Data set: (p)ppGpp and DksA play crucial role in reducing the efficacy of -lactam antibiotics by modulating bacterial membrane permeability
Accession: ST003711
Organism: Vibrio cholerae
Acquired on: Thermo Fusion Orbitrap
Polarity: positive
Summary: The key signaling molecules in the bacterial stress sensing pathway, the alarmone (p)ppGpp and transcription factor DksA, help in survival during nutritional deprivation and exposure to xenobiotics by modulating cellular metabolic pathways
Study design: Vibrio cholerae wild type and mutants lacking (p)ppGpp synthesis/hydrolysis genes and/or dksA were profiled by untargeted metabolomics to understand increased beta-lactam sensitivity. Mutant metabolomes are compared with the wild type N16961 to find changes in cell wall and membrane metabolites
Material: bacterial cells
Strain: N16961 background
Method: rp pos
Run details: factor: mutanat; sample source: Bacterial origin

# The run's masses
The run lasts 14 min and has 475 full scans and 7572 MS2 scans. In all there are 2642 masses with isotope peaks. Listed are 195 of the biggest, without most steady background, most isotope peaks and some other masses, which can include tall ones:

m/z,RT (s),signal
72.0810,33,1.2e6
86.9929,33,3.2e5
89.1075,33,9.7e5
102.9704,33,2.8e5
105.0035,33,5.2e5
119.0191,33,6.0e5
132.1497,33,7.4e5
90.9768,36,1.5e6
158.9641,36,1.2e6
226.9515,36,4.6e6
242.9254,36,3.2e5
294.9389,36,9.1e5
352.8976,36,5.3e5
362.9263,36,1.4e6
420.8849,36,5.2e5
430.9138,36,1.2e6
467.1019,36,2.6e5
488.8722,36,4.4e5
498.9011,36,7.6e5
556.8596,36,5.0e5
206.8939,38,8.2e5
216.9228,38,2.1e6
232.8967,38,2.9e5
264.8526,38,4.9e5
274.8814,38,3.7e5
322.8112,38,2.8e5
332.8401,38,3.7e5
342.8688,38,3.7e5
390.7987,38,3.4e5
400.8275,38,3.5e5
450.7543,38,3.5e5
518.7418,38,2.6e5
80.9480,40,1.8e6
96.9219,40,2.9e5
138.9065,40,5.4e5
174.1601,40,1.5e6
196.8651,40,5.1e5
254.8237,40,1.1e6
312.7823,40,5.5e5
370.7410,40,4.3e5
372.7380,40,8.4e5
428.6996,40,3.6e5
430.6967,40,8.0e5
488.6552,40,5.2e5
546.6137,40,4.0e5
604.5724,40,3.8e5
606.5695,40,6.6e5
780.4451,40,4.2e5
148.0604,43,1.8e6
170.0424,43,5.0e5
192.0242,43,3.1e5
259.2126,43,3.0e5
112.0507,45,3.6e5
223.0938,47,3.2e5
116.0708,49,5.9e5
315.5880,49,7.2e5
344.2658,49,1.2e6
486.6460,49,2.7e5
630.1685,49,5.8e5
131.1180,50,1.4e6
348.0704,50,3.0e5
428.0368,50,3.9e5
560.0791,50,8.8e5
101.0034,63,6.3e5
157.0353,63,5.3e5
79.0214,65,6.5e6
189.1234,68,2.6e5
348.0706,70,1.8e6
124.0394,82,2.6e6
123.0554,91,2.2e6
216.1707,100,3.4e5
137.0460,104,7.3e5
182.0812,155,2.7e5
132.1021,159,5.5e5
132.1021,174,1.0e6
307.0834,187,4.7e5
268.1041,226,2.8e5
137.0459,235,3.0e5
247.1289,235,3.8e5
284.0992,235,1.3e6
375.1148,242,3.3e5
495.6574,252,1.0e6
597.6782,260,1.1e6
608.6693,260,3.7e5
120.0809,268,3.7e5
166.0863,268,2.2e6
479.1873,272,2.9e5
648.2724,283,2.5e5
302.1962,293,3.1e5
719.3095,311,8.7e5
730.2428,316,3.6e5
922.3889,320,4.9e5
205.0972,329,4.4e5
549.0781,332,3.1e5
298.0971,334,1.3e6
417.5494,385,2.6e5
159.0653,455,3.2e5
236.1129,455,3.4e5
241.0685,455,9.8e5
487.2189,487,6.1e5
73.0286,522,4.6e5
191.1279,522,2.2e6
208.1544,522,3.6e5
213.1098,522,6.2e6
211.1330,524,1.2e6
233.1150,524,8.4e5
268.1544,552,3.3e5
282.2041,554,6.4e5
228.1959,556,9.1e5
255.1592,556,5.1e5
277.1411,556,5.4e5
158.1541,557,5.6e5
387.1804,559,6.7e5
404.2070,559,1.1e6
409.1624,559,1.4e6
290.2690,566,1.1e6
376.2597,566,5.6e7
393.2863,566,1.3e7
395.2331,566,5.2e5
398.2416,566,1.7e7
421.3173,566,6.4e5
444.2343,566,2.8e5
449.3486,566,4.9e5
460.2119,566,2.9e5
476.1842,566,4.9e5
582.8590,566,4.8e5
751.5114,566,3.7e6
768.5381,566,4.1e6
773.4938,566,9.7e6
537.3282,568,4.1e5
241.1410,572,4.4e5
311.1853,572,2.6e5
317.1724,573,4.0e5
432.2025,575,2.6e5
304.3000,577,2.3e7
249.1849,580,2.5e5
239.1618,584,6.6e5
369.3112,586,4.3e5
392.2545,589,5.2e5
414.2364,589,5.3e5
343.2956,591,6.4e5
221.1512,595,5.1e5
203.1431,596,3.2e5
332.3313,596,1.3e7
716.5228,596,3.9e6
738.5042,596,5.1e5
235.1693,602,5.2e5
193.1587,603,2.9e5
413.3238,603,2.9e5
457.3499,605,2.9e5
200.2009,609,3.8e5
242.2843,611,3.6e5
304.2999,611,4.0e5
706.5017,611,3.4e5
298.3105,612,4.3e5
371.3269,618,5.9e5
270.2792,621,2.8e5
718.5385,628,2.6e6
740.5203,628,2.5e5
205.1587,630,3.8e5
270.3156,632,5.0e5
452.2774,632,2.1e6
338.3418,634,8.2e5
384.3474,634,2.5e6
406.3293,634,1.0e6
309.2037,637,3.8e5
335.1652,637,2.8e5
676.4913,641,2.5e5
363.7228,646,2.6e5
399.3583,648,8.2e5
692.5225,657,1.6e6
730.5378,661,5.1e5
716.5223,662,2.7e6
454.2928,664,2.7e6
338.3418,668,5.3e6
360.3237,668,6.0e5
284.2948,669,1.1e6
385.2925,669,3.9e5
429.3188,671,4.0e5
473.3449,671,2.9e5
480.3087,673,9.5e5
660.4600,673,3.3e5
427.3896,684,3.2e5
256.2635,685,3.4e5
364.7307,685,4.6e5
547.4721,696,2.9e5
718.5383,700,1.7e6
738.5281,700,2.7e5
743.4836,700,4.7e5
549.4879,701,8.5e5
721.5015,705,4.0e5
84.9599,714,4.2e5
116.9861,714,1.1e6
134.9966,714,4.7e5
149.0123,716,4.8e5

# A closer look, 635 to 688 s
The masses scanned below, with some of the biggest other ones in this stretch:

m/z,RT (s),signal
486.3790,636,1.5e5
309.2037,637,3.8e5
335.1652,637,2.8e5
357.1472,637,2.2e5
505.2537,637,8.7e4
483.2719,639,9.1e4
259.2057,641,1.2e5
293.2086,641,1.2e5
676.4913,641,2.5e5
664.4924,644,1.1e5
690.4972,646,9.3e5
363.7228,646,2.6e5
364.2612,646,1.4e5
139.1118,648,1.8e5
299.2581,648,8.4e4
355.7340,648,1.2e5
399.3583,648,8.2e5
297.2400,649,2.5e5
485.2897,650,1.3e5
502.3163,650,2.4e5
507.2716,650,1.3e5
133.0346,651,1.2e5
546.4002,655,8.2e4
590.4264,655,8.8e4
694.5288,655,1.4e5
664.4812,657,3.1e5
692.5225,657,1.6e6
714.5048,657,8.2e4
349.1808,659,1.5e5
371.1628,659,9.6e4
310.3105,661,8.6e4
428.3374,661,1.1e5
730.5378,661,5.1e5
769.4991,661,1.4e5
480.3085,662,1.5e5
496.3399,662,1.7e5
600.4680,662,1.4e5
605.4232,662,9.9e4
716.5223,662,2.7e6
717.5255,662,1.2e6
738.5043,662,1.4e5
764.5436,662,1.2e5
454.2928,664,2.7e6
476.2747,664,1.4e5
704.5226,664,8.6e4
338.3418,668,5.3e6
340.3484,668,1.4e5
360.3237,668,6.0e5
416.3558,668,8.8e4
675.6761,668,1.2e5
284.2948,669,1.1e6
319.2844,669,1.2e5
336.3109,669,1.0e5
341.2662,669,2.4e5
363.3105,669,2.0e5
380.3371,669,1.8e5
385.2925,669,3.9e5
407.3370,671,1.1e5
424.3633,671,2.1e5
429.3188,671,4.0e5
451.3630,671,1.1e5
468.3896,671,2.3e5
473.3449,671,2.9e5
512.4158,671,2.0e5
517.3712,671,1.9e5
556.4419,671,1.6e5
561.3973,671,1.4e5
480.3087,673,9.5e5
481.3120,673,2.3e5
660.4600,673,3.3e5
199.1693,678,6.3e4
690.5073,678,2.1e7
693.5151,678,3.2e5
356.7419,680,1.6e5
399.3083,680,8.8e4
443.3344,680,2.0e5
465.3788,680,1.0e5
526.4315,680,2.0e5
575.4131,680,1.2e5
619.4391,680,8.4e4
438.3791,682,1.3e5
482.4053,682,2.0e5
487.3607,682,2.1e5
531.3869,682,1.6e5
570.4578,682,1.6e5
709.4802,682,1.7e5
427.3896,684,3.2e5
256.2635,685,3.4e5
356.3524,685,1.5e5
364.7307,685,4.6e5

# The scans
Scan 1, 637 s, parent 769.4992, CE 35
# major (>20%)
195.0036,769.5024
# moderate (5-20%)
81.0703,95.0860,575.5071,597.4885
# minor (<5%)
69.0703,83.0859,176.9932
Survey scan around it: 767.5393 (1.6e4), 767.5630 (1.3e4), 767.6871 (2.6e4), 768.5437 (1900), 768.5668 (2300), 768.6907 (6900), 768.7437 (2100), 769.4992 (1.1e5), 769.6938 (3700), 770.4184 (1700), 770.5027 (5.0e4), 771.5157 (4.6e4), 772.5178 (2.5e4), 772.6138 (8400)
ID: Ion C40H75NaO10P+, likely [M+Na]+ of C40H75O10P; structure open. Confidence 0.98.
Annotated peaks: 69.0703 C5H9+; 81.0703 C6H9+; 83.0859 C6H11+; 95.0860 C7H11+; 176.9932 C3H7NaO5P+; 195.0036 C3H9NaO6P+; 575.5071 C37H67O4+ (loss of C3H8NaO6P); 769.5024 precursor

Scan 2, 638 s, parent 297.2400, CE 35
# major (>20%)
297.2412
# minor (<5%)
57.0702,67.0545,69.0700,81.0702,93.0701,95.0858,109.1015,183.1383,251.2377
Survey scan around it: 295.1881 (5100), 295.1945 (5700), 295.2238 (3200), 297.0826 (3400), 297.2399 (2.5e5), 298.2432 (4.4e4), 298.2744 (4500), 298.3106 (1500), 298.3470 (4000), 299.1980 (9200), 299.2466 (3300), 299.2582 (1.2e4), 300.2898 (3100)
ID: Ion C16H34NaO3+, likely [M+Na]+ of C16H34O3; structure open. This ion alone may not settle the call. Confidence 0.92.
Annotated peaks: 57.0702 C4H9+; 67.0545 C5H7+; 69.0700 C5H9+; 81.0702 C6H9+; 93.0701 C7H9+; 95.0858 C7H11+; 109.1015 C8H13+; 297.2412 precursor

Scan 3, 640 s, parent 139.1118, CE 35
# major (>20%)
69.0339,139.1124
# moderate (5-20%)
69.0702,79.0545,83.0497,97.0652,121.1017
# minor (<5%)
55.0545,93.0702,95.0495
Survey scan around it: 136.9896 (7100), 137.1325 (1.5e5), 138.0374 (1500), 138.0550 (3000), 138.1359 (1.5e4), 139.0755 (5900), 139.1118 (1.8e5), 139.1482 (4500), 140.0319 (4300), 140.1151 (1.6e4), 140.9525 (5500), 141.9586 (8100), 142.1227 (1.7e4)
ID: [M+H]+ of Isophorone (C9H14O); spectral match. CC1=CC(=O)CC(C)(C)C1 Stereochemistry is not determined.
Annotated peaks: 55.0545 C4H7+ (loss of C5H8O); 69.0339 C4H5O+ (loss of C5H10); 79.0545 C6H7+ (loss of C3H8O); 83.0497 C5H7O+ (loss of C4H8); 93.0702 C7H9+ (loss of C2H6O); 95.0495 C6H7O+ (loss of C3H8); 97.0652 C6H9O+ (loss of C3H6); 121.1017 C9H13+ (loss of H2O); 139.1124 precursor

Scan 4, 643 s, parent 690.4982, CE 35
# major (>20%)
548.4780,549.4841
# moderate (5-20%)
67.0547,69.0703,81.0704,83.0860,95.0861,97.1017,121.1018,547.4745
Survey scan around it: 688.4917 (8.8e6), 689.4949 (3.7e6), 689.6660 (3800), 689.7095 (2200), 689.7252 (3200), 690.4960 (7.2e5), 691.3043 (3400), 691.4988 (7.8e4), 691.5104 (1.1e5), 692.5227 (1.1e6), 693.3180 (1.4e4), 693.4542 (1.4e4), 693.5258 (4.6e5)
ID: By mass alone: 121.1018 C9H13+, 97.1017 C7H13+, 95.0861 C7H11+, 83.0860 C6H11+, 81.0704 C6H9+, 69.0703 C5H9+, 67.0547 C5H7+. No confident formula. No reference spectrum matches.

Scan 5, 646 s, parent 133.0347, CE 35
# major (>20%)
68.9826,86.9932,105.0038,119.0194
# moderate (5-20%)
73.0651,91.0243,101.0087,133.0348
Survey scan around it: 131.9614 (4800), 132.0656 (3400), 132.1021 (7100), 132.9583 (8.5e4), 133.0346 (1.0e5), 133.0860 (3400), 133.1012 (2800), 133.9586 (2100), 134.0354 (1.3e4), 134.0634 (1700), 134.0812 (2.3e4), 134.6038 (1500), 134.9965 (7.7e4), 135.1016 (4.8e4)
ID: Probably not a sample metabolite as such: magnesium adduct ion, MgC3H9O4+. Confidence 0.97.

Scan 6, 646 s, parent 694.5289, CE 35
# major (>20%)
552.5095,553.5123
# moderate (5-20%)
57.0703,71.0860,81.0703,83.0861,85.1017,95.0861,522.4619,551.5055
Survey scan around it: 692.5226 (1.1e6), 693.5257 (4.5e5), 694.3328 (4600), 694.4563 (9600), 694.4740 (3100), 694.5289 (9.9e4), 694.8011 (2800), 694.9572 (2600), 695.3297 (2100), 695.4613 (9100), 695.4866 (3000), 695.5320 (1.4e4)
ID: Neutral losses: C2H8NO4P to 553.5123. By mass alone: 95.0861 C7H11+, 85.1017 C6H13+, 83.0861 C6H11+, 81.0703 C6H9+, 71.0860 C5H11+, 57.0703 C4H9+. No confident formula. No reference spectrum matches.

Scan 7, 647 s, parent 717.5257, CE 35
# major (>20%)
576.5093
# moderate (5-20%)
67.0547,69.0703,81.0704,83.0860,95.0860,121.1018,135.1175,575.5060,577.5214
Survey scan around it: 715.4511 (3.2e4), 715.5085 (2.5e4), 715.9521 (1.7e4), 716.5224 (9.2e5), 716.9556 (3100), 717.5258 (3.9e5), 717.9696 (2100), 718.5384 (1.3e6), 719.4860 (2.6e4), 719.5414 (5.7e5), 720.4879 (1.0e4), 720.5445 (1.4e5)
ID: Ion formula C39H75NO8P+; adduct and structure open. The selected precursor is its M+1 isotope peak.

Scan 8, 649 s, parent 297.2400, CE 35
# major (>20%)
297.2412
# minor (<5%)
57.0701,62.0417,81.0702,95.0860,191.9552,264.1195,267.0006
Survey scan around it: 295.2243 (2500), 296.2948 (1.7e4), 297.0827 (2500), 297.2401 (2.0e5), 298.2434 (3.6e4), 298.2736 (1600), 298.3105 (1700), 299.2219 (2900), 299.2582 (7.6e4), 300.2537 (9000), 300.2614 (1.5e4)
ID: Ion formula C16H34NaO3+; adduct and structure open. This ion alone may not settle the call.

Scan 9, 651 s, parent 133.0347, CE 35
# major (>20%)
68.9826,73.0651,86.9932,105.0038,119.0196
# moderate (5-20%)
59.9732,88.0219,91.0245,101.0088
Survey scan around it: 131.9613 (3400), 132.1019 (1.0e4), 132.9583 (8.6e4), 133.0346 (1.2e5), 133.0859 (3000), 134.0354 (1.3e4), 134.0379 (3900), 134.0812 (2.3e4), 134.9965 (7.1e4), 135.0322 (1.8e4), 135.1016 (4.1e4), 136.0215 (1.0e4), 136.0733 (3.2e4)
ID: Probably not a sample metabolite as such: magnesium adduct ion, MgC3H9O4+. Confidence 0.97.

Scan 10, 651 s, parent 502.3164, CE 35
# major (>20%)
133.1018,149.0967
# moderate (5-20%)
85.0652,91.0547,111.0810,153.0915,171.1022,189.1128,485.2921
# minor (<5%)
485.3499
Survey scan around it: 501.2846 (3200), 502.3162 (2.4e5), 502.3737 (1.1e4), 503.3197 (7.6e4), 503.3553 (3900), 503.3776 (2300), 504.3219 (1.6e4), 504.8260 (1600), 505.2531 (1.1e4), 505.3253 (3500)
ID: Level 3: C29H40O6 | [M+NH4]+ | CCCc1ccc(C2OC(C(O)CO)C3OC(c4ccc(CCC)cc4)OC(CCC)C3O2)cc1 or isomer.
Annotated peaks: 85.0652 C5H9O+; 91.0547 C7H7+; 133.1018 C10H13+; 149.0967 C10H13O+; 153.0915 C9H13O2+; 171.1022 C9H15O3+; 189.1128 C9H17O4+; 485.2921 C29H41O6+ (loss of NH3)

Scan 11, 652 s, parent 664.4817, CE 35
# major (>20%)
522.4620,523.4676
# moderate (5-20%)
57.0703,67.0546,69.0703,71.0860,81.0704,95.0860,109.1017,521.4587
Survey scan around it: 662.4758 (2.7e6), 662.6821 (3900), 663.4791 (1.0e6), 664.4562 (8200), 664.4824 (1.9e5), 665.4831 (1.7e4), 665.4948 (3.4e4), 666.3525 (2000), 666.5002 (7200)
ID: By mass alone: 109.1017 C8H13+, 95.0860 C7H11+, 81.0704 C6H9+, 71.0860 C5H11+, 69.0703 C5H9+, 67.0546 C5H7+, 57.0703 C4H9+. No confident formula. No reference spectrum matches.

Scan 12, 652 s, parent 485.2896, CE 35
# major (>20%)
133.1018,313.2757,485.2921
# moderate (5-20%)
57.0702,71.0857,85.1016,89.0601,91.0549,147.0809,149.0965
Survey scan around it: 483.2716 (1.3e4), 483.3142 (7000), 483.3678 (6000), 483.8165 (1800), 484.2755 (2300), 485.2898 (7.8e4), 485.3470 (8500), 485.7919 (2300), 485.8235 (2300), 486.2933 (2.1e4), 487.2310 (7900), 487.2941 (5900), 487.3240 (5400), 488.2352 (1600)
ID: Comes out with scan 10, and the two masses fit one molecule, C29H40O6, as [M+NH4]+ there and [M+H]+ here. [M+H]+ of C29H40O6, probably CCCc1ccc(C2OC(C(O)CO)C3OC(c4ccc(CCC)cc4)OC(CCC)C3O2)cc1. Confidence 0.82.
Annotated peaks: 57.0702 C4H9+; 71.0857 C5H11+; 85.1016 C6H13+; 91.0549 C7H7+ benzyl/tropylium; 133.1018 C10H13+; 147.0809 C10H11O+; 149.0965 C10H13O+; 485.2921 precursor
Structure candidates for C29H40O6 [M+H]+, most likely first: CCCc1ccc(C2OC(C(O)CO)C3OC(c4ccc(CCC)cc4)OC(CCC)C3O2)cc1 (0.82); other (0.18)

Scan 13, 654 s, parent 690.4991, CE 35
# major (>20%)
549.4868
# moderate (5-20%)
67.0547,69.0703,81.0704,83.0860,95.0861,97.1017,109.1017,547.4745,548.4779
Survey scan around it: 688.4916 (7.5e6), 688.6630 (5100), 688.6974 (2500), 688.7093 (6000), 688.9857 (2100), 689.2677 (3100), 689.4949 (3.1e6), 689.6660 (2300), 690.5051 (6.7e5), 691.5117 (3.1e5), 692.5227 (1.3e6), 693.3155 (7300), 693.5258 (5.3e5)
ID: By mass alone: 109.1017 C8H13+, 97.1017 C7H13+, 95.0861 C7H11+, 83.0860 C6H11+, 81.0704 C6H9+, 69.0703 C5H9+, 67.0547 C5H7+. No confident formula. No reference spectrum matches.

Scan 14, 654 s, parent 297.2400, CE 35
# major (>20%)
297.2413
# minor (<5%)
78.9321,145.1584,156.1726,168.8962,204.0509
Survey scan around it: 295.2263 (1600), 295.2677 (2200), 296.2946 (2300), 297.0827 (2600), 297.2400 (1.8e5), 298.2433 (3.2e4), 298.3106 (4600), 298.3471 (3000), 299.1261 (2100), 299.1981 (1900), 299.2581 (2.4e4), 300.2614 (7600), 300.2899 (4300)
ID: Ion formula C16H34NaO3+; adduct and structure open. This ion alone may not settle the call.

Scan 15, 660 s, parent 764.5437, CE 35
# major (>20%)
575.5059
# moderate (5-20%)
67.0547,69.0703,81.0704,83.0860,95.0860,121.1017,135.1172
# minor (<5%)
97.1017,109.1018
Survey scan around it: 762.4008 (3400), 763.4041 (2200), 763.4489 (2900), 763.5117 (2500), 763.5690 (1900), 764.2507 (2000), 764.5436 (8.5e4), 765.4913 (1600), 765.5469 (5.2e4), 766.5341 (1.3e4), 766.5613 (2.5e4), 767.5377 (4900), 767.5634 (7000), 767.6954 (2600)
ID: This mass peaks at the same time as that of scan 1, and the two masses fit one molecule, C40H75O10P, as [M+Na]+ there and [M+NH4]+ here. Lipid: PG 34:2 (C40H75O10P, [M+NH4]+).
Annotated peaks: 67.0547 C5H7+; 69.0703 C5H9+; 81.0704 C6H9+; 83.0860 C6H11+; 95.0860 C7H11+; 97.1017 C7H13+; 109.1018 C8H13+; 121.1017 C9H13+; 135.1172 C10H15+; 575.5059 C37H67O4+

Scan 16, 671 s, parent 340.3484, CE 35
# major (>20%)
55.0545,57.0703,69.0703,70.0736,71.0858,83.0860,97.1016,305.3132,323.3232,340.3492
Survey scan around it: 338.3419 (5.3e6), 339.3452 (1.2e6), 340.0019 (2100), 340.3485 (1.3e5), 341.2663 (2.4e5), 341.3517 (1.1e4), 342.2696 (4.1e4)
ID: A weak lead: FA 22:1 amide, C22H43NO, [M+H]+. The selected precursor is its M+2 isotope peak. Confidence 0.74.

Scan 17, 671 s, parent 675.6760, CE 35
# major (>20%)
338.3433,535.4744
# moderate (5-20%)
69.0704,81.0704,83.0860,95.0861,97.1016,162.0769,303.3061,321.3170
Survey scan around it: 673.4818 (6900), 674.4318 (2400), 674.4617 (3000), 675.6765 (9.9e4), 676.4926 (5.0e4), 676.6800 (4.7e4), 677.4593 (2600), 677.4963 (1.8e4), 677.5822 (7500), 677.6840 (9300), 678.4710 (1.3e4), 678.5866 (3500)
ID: A weak lead: FA 22:1 amide, C22H43NO, [2M+H]+. This ion alone may not settle the call. Confidence 0.91.
Annotated peaks: 69.0704 C5H9+; 81.0704 C6H9+; 83.0860 C6H11+; 95.0861 C7H11+; 97.1016 C7H13+; 303.3061 C22H39+; 321.3170 C22H41O+; 338.3433 C22H44NO+

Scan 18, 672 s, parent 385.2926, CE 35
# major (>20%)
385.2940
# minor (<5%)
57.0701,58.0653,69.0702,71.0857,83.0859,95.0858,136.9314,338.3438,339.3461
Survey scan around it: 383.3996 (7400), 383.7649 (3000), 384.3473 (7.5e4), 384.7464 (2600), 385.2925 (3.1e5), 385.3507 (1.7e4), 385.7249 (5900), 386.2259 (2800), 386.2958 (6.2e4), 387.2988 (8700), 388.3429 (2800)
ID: Ion formula C20H42NaO5+; adduct and structure open. This ion alone may not settle the call.

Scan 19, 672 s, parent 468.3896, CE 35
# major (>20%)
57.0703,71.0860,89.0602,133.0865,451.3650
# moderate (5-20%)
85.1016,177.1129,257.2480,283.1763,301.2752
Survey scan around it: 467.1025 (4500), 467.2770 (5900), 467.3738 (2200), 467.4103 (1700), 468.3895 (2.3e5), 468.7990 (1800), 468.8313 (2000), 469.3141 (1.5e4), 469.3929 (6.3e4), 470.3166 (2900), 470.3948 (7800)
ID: [M+NH4]+ of C24H50O7; a weak lead is Hexaethylene glycol monododecyl ether, CCCCCCCCCCCCOCCOCCOCCOCCOCCOCCO or something close to it. Confidence 0.57.
Annotated peaks: 57.0703 C4H9+; 71.0860 C5H11+; 85.1016 C6H13+; 257.2480 C16H33O2+; 283.1763 C12H27O7+ (loss of C12H27N); 451.3650 C24H51O7+ (loss of NH3)

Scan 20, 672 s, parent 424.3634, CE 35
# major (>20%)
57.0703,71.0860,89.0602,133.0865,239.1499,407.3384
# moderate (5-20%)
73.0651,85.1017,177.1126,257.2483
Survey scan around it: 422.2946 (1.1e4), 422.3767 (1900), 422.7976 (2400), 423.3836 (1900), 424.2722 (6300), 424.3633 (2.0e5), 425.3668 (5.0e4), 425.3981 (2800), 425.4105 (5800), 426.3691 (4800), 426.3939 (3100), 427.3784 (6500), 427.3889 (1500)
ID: [M+NH4]+ of C22H46O6; probably Laureth-5, CCCCCCCCCCCCOCCOCCOCCOCCOCCO or a near isomer. Confidence 0.75.
Annotated peaks: 57.0703 C4H9+; 71.0860 C5H11+; 73.0651 C4H9O+; 85.1017 C6H13+; 239.1499 C10H23O6+ (loss of C12H27N); 407.3384 C22H47O6+ (loss of NH3)

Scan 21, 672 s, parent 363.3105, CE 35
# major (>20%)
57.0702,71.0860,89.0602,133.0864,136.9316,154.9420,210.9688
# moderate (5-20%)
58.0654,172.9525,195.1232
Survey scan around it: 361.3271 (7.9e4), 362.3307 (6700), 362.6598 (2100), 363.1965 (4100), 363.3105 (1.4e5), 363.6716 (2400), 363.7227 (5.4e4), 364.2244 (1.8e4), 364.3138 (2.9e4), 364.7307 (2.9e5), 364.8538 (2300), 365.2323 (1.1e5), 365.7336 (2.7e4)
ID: Comes out with scan 18, and the two masses fit one molecule, C20H42O5, as [M+Na]+ there and [M+H]+ here. [M+H]+ of C20H42O5; a weak lead is 3,6,9,12-Tetraoxatetracosan-1-ol, CCCCCCCCCCCCOCCOCCOCCOCCO or something close to it. Confidence 0.65.
Annotated peaks: 57.0702 C4H9+; 71.0860 C5H11+; 195.1232 C8H19O5+ (loss of C12H24)
Structure candidates for C20H42O5 [M+H]+, most likely first: 3,6,9,12-Tetraoxatetracosan-1-ol, CCCCCCCCCCCCOCCOCCOCCOCCO (0.29); 2-[2-[2-[2-(3-methylundecoxy)ethoxy]ethoxy]ethoxy]ethanol, CCCCCCCCC(C)CCOCCOCCOCCOCCO (0.03); other (0.68)

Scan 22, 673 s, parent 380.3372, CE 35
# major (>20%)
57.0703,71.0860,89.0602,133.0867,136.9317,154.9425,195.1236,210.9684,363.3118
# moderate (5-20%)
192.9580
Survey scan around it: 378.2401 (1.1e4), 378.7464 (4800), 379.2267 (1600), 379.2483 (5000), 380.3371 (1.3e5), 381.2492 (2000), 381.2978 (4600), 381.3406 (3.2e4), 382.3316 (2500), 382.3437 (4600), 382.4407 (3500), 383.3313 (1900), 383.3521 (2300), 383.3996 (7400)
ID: Comes out with scan 21, and the two masses fit one molecule, C20H42O5, as [M+H]+ there and [M+NH4]+ here. [M+NH4]+ of C20H42O5; probably 3,6,9,12-Tetraoxatetracosan-1-ol, CCCCCCCCCCCCOCCOCCOCCOCCO or a near isomer. Confidence 0.73. Likely class: Organooxygen compounds.
Annotated peaks: 57.0703 C4H9+; 71.0860 C5H11+; 195.1236 C8H19O5+ (loss of C12H27N); 363.3118 C20H43O5+ (loss of NH3)

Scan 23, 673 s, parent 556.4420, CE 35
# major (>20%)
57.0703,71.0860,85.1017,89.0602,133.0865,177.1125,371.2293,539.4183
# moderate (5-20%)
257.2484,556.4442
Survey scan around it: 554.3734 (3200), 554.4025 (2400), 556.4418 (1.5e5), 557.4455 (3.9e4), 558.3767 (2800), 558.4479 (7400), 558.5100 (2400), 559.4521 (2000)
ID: [M+NH4]+ of C28H58O9; a weak lead is Octaethylene glycol monododecyl ether, CCCCCCCCCCCCOCCOCCOCCOCCOCCOCCOCCOCCO or something close to it. Confidence 0.55. Likely class: Organooxygen compounds.
Annotated peaks: 57.0703 C4H9+; 71.0860 C5H11+; 85.1017 C6H13+; 89.0602 C4H9O2+; 133.0865 C6H13O3+; 177.1125 C8H17O4+; 257.2484 C16H33O2+; 371.2293 C16H35O9+ (loss of C12H27N); 539.4183 C28H59O9+ (loss of NH3); 556.4442 precursor

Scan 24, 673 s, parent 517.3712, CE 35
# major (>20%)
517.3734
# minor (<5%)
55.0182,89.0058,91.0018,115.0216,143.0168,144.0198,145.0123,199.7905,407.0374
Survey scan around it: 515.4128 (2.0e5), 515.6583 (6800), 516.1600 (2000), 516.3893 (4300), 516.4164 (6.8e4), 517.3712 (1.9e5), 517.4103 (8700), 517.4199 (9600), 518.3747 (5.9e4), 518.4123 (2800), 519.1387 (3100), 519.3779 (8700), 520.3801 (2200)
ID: Ion formula C26H54NaO8+; adduct and structure open. This ion alone may not settle the call.

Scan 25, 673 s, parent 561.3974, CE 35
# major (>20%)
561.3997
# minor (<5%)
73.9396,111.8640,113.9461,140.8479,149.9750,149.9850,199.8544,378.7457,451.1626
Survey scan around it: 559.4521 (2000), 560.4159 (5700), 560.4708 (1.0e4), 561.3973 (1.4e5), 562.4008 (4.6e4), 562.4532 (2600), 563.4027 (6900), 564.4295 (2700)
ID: Comes out with scan 23, and the two masses fit one molecule, C28H58O9, as [M+NH4]+ there and [M+Na]+ here. The ion is then C28H58NaO9+.

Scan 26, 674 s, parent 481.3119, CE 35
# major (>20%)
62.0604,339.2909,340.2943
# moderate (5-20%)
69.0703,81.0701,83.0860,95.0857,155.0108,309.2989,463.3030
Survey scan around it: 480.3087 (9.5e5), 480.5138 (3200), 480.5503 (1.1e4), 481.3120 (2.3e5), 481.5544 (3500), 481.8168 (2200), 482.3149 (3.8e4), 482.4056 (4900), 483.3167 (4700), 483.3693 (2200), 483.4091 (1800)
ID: Ion formula C23H47NO7P+; adduct and structure open. The selected precursor is its M+1 isotope peak.

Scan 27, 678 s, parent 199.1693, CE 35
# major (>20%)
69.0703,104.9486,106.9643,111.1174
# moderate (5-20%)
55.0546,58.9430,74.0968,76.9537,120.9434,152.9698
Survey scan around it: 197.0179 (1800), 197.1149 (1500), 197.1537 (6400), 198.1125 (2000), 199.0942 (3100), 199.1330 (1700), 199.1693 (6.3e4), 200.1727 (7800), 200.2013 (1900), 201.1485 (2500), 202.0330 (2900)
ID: Ion formula C12H23O2+; adduct and structure open. Much of the strong signal is not assigned to this ion.

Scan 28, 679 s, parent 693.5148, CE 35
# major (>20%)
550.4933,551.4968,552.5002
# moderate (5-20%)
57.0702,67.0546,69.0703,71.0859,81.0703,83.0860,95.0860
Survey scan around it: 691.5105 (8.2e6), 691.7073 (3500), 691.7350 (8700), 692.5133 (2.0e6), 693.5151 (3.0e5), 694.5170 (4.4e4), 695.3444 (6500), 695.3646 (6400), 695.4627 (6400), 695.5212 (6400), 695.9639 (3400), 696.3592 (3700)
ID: By mass alone: 95.0860 C7H11+, 83.0860 C6H11+, 81.0703 C6H9+, 71.0859 C5H11+, 69.0703 C5H9+, 67.0546 C5H7+, 57.0702 C4H9+. No confident formula. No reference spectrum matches.

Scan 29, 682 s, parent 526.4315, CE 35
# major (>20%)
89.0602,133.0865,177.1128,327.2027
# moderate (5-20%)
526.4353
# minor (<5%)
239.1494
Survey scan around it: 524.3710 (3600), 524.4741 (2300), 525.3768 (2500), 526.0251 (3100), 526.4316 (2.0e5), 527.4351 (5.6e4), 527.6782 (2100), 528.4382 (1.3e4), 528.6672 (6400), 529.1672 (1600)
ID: Ion C27H60NO8+, likely [M+NH4]+ of C27H56O8; structure open. Confidence 0.89. Likely class: Organooxygen compounds.
Annotated peaks: 239.1494 C10H23O6+; 327.2027 C14H31O8+ (loss of C13H29N); 526.4353 precursor

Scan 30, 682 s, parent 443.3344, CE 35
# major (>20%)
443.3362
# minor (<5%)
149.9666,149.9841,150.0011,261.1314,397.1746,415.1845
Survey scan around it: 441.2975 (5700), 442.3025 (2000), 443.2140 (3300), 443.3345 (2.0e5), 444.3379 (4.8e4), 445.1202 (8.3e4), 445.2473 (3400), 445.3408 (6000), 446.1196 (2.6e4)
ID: Ion C23H48NaO6+, likely [M+Na]+ of C23H48O6; structure open.

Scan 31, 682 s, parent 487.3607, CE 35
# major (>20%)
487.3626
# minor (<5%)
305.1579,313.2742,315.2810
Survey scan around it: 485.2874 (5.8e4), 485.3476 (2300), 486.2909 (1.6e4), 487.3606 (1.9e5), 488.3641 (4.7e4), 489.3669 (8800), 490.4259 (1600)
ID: Ion C25H52NaO7+, likely [M+Na]+ of C25H52O7; structure open. This ion alone may not settle the call. Confidence 0.92.
Annotated peaks: 305.1579 C12H26NaO7+ (loss of C13H26); 313.2742 C19H37O3+; 487.3626 precursor

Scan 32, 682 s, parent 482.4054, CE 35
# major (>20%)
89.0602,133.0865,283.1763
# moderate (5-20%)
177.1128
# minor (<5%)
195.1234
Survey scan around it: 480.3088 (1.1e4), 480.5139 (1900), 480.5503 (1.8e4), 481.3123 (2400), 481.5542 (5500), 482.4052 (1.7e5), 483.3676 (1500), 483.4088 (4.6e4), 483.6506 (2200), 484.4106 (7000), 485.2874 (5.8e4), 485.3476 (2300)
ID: Elutes with scan 31, and together they fit one molecule, C25H52O7, as [M+Na]+ there and [M+NH4]+ here. So this ion is probably C25H56NO7+.
Annotated peaks: 195.1234 C8H19O5+; 283.1763 C12H27O7+ (loss of C13H29N)
Structure candidates for C25H52O7 [M+NH4]+, most likely first: CCCCCCCCCCCCCOCCOCCOCCOCCOCCOCCO (0.27); CCCCCCCCCCCC(C)OCCOCCOCCOCCOCCOCCO (in silico) (0.08); other (0.65)

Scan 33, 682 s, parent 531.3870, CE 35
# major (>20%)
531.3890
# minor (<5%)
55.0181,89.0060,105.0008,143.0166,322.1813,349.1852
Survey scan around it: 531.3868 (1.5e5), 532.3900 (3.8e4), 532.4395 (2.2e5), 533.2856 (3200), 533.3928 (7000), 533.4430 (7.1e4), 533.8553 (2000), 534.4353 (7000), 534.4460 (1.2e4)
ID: Appears at about the same time as scan 29, and the two masses fit one molecule, C27H56O8, as [M+NH4]+ there and [M+Na]+ here. So this ion is probably C27H56NaO8+.

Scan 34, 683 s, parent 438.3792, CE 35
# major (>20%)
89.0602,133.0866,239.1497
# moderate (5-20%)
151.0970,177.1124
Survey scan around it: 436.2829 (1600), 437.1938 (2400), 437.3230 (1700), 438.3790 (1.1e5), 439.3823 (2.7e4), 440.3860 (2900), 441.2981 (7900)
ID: Comes out with scan 30, and together they fit one molecule, C23H48O6, as [M+Na]+ there and [M+NH4]+ here. So this ion is probably C23H52NO6+.
Annotated peaks: 151.0970 C6H15O4+; 239.1497 C10H23O6+ (loss of C13H29N)
Structure candidates for C23H48O6 [M+NH4]+, most likely first: 2-[2-[2-[2-(2-tridecoxyethoxy)ethoxy]ethoxy]ethoxy]ethanol, CCCCCCCCCCCCCOCCOCCOCCOCCOCCO (0.20); CCCCCCCCCCCC(C)OCCOCCOCCOCCOCCO (in silico) (0.11); other (0.69)

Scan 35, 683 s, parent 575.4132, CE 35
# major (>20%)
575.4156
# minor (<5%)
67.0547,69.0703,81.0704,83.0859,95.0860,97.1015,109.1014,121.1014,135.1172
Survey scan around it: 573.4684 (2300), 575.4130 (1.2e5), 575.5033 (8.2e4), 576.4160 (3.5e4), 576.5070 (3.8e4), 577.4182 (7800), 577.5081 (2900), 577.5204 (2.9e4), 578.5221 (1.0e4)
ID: Ion C29H60NaO9+, likely [M+Na]+ of C29H60O9; structure open. This ion alone may not settle the call. Confidence 0.90.
Annotated peaks: 67.0547 C5H7+; 69.0703 C5H9+; 81.0704 C6H9+; 83.0859 C6H11+; 95.0860 C7H11+; 97.1015 C7H13+; 109.1014 C8H13+; 121.1014 C9H13+; 135.1172 C10H15+; 575.4156 precursor

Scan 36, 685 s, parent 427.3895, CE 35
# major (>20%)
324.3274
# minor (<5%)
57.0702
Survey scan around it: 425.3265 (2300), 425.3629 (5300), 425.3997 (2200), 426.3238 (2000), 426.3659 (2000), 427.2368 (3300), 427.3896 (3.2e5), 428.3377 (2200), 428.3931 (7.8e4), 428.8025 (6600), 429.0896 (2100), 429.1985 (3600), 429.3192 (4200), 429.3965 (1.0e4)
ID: [M+H]+ of C25H50N2O3; a weak lead is carboxymethyl-dimethyl-[3-(octadecanoylamino)propyl]azanium, CCCCCCCCCCCCCCCCCC(=O)NCCC[N+](C)(C)CC(=O)[O-] or something close to it. Confidence 0.54.
Annotated peaks: 57.0702 C4H9+; 324.3274 C21H42NO+ (loss of C4H9NO2)

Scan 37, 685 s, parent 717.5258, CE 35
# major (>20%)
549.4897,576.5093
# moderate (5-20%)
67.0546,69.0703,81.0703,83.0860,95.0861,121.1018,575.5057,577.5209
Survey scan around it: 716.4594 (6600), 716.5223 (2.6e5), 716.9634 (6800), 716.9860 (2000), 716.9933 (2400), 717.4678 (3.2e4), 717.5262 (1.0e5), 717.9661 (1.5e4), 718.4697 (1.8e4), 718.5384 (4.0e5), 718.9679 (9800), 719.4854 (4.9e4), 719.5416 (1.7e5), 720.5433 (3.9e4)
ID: Ion formula C39H75NO8P+; adduct and structure open. The selected precursor is its M+1 isotope peak. Confidence 0.97.

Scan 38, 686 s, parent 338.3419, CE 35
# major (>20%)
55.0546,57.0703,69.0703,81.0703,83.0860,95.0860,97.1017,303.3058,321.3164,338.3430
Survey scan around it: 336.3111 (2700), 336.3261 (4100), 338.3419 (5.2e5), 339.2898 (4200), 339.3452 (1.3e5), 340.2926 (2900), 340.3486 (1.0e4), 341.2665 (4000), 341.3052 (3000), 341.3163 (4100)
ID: This mass peaks at the same time as that of scan 17, and together they fit one molecule, C22H43NO, as [2M+H]+ there and [M+H]+ here. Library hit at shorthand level: FA 22:1 amide | C22H43NO | [M+H]+.
Annotated peaks: 55.0546 C4H7+; 57.0703 C4H9+; 69.0703 C5H9+; 81.0703 C6H9+; 83.0860 C6H11+; 95.0860 C7H11+; 97.1017 C7H13+; 303.3058 C22H39+ (loss of H2O + NH3); 321.3164 C22H41O+ (loss of NH3); 338.3430 precursor

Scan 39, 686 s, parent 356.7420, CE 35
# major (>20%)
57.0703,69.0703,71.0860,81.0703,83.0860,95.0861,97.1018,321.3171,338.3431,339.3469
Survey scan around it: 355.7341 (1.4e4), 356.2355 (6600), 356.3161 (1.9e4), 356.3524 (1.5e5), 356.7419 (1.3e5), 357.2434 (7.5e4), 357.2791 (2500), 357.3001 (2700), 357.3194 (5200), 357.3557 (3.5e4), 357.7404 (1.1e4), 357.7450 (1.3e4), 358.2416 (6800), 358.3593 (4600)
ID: Likely multiply charged ion. This ion alone may not settle the call. Confidence 0.90. The spectrum may be mixed.

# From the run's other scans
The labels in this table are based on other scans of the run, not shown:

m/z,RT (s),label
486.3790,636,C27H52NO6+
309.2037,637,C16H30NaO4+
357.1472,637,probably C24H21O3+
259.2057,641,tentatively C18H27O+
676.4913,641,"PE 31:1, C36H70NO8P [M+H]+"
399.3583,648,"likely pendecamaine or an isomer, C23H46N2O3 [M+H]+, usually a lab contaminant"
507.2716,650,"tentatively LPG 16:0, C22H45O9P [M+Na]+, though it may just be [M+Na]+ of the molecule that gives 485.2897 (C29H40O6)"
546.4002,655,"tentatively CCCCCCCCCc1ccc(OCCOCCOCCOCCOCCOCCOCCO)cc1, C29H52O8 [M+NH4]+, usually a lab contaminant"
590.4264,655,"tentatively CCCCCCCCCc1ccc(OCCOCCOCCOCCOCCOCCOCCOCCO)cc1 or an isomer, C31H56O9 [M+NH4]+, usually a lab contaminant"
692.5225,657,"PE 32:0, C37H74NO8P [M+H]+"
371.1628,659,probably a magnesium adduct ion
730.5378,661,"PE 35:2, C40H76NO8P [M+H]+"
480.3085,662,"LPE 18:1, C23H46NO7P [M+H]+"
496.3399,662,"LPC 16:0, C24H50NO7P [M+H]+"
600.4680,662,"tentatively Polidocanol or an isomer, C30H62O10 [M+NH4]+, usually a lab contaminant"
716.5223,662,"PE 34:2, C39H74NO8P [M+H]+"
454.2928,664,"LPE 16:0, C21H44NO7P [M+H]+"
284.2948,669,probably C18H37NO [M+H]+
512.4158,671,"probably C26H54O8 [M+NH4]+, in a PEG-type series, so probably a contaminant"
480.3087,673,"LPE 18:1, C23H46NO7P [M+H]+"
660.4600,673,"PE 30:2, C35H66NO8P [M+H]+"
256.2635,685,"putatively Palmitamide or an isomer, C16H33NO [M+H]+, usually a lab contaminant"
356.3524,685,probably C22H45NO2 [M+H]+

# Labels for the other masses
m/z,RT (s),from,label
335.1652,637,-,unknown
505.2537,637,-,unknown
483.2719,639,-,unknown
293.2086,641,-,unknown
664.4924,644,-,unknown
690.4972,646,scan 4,unknown
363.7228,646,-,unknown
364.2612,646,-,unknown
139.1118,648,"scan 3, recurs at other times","putatively Isophorone, C9H14O [M+H]+ (perhaps background, or a peak's tail)"
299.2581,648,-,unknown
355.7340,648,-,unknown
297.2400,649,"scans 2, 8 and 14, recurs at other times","probably C16H34O3 [M+Na]+ (perhaps background, or a peak's tail)"
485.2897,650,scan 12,"likely CCCc1ccc(C2OC(C(O)CO)C3OC(c4ccc(CCC)cc4)OC(CCC)C3O2)cc1, C29H40O6 [M+H]+"
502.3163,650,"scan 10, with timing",probably [M+NH4]+ of the molecule that gives 485.2897 (C29H40O6)
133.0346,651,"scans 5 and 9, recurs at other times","probably a magnesium adduct ion (perhaps background, or a peak's tail)"
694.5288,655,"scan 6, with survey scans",probably an isotope peak of 692.5225
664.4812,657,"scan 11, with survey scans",probably an isotope peak of 662.4760
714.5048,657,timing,probably [M+Na]+ of the molecule that gives 692.5225 (PE 32:0)
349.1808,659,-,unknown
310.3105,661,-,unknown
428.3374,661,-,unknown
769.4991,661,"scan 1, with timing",probably [M+Na]+ of the molecule that gives 764.5436 (PG 34:2 or its isomer BMP)
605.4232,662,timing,"probably [M+Na]+ of the molecule that gives 600.4680 (tentatively Polidocanol or an isomer), usually a lab contaminant"
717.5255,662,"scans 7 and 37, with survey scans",probably an isotope peak of 716.5223
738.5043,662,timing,probably [M+Na]+ of the molecule that gives 716.5223 (PE 34:2)
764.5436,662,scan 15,"PG 34:2 or its isomer BMP, C40H75O10P [M+NH4]+"
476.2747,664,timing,probably [M+Na]+ of the molecule that gives 454.2928 (LPE 16:0)
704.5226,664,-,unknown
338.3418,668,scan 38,"putatively FA 22:1 amide, C22H43NO [M+H]+, usually a lab contaminant"
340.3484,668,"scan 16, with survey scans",probably an isotope peak of 338.3418
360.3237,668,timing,"probably [M+Na]+ of the molecule that gives 338.3418 (putatively FA 22:1 amide), usually a lab contaminant"
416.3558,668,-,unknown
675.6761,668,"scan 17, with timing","probably [2M+H]+ of the molecule that gives 338.3418 (putatively FA 22:1 amide), usually a lab contaminant"
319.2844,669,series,"probably an ethoxylated polymer, one of a series 44.026 Da apart in neutral mass"
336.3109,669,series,"probably an ethoxylated polymer, one of a series 44.026 Da apart in neutral mass"
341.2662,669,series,"probably an ethoxylated polymer, one of a series 44.026 Da apart in neutral mass"
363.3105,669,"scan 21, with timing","probably [M+H]+ of the molecule that gives 380.3371 (likely 3,6,9,12-Tetraoxatetracosan-1-ol or an isomer), usually a lab contaminant"
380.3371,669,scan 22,"likely 3,6,9,12-Tetraoxatetracosan-1-ol or an isomer, C20H42O5 [M+NH4]+, usually a lab contaminant"
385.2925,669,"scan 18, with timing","probably [M+Na]+ of the molecule that gives 380.3371 (likely 3,6,9,12-Tetraoxatetracosan-1-ol or an isomer), usually a lab contaminant"
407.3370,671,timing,"probably [M+H]+ of the molecule that gives 424.3633 (likely Laureth-5 or an isomer), usually a lab contaminant"
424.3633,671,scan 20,"likely Laureth-5 or an isomer, C22H46O6 [M+NH4]+, usually a lab contaminant"
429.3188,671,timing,"probably [M+Na]+ of the molecule that gives 424.3633 (likely Laureth-5 or an isomer), usually a lab contaminant"
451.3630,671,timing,"probably [M+H]+ of the molecule that gives 468.3896 (tentatively Hexaethylene glycol monododecyl ether or an isomer), usually a lab contaminant"
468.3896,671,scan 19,"tentatively Hexaethylene glycol monododecyl ether or an isomer, C24H50O7 [M+NH4]+, usually a lab contaminant"
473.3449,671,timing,"probably [M+Na]+ of the molecule that gives 468.3896 (tentatively Hexaethylene glycol monododecyl ether or an isomer), usually a lab contaminant"
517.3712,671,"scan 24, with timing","probably [M+Na]+ of the molecule that gives 512.4158 (C26H54O8), in a PEG-type series, so probably a contaminant"
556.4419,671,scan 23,"tentatively Octaethylene glycol monododecyl ether or an isomer, C28H58O9 [M+NH4]+, usually a lab contaminant"
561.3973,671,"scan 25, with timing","probably [M+Na]+ of the molecule that gives 556.4419 (tentatively Octaethylene glycol monododecyl ether or an isomer), usually a lab contaminant"
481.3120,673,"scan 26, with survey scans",probably an isotope peak of 480.3087
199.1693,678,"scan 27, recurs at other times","probably C12H23O2+ (the spectrum may be mixed) (perhaps background, or a peak's tail)"
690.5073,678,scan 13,unknown
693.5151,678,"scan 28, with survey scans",probably an isotope peak of 690.5073
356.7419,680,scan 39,probably a multiply charged ion
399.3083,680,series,"probably an ethoxylated polymer, one of a series 44.026 Da apart in neutral mass"
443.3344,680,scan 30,"probably C23H48O6 [M+Na]+, in a PEG-type series, so probably a contaminant"
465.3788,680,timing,"probably [M+H]+ of the molecule that gives 487.3607 (C25H52O7), in a PEG-type series, so probably a contaminant"
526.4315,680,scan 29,"probably C27H56O8 [M+NH4]+, in a PEG-type series, so probably a contaminant"
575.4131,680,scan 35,"probably C29H60O9 [M+Na]+, in a PEG-type series, so probably a contaminant"
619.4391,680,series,"probably an ethoxylated polymer, one of a series 44.026 Da apart in neutral mass"
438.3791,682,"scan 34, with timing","probably [M+NH4]+ of the molecule that gives 443.3344 (C23H48O6), in a PEG-type series, so probably a contaminant"
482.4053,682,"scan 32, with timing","probably [M+NH4]+ of the molecule that gives 487.3607 (C25H52O7), in a PEG-type series, so probably a contaminant"
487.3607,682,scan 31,"probably C25H52O7 [M+Na]+, in a PEG-type series, so probably a contaminant"
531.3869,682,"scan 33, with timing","probably [M+Na]+ of the molecule that gives 526.4315 (C27H56O8), in a PEG-type series, so probably a contaminant"
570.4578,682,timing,"probably [M+NH4]+ of the molecule that gives 575.4131 (C29H60O9), in a PEG-type series, so probably a contaminant"
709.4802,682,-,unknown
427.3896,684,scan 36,"tentatively carboxymethyl-dimethyl-[3-(octadecanoylamino)propyl]azanium or an isomer, C25H50N2O3 [M+H]+, usually a lab contaminant"
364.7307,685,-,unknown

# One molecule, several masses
- At 650 s, 2 masses probably come from one molecule, likely CCCc1ccc(C2OC(C(O)CO)C3OC(c4ccc(CCC)cc4)OC(CCC)C3O2)cc1 (C29H40O6): 485.2897 [M+H]+ and 502.3163 [M+NH4]+.
- At 657 s, 2 masses probably come from one molecule, PE 32:0 (C37H74NO8P): 692.5225 [M+H]+ and 714.5048 [M+Na]+.
- At 662 s, 2 masses probably come from one molecule, PG 34:2 or its isomer BMP (C40H75O10P): 764.5436 [M+NH4]+ and 769.4991 [M+Na]+.
- At 662 s, 2 masses probably come from one molecule, PE 34:2 (C39H74NO8P): 716.5223 [M+H]+ and 738.5043 [M+Na]+.
- At 662 s, 2 masses probably come from one molecule, tentatively Polidocanol or an isomer (C30H62O10), usually a lab contaminant: 600.4680 [M+NH4]+ and 605.4232 [M+Na]+.
- At 664 s, 2 masses probably come from one molecule, LPE 16:0 (C21H44NO7P): 454.2928 [M+H]+ and 476.2747 [M+Na]+.
- At 668 s, 3 masses probably come from one molecule, putatively FA 22:1 amide (C22H43NO), usually a lab contaminant: 338.3418 [M+H]+, 360.3237 [M+Na]+ and 675.6761 [2M+H]+.
- At 669 s, 3 masses probably come from one molecule, likely 3,6,9,12-Tetraoxatetracosan-1-ol or an isomer (C20H42O5), usually a lab contaminant: 380.3371 [M+NH4]+, 363.3105 [M+H]+ and 385.2925 [M+Na]+.
- At 671 s, 3 masses probably come from one molecule, likely Laureth-5 or an isomer (C22H46O6), usually a lab contaminant: 424.3633 [M+NH4]+, 407.3370 [M+H]+ and 429.3188 [M+Na]+.
- At 671 s, 3 masses probably come from one molecule, tentatively Hexaethylene glycol monododecyl ether or an isomer (C24H50O7), usually a lab contaminant: 468.3896 [M+NH4]+, 451.3630 [M+H]+ and 473.3449 [M+Na]+.
- At 671 s, 2 masses probably come from one molecule, tentatively Octaethylene glycol monododecyl ether or an isomer (C28H58O9), usually a lab contaminant: 556.4419 [M+NH4]+ and 561.3973 [M+Na]+.
- At 671 s, 2 masses probably come from one molecule, C26H54O8, in a PEG-type series, so probably a contaminant: 512.4158 [M+NH4]+ and 517.3712 [M+Na]+.
- At 680 s, 2 masses probably come from one molecule, C27H56O8, in a PEG-type series, so probably a contaminant: 526.4315 [M+NH4]+ and 531.3869 [M+Na]+.
- At 680 s, 2 masses probably come from one molecule, C23H48O6, in a PEG-type series, so probably a contaminant: 443.3344 [M+Na]+ and 438.3791 [M+NH4]+.
- At 680 s, 2 masses probably come from one molecule, C29H60O9, in a PEG-type series, so probably a contaminant: 575.4131 [M+Na]+ and 570.4578 [M+NH4]+.
- At 682 s, 3 masses probably come from one molecule, C25H52O7, in a PEG-type series, so probably a contaminant: 487.3607 [M+Na]+, 465.3788 [M+H]+ and 482.4053 [M+NH4]+.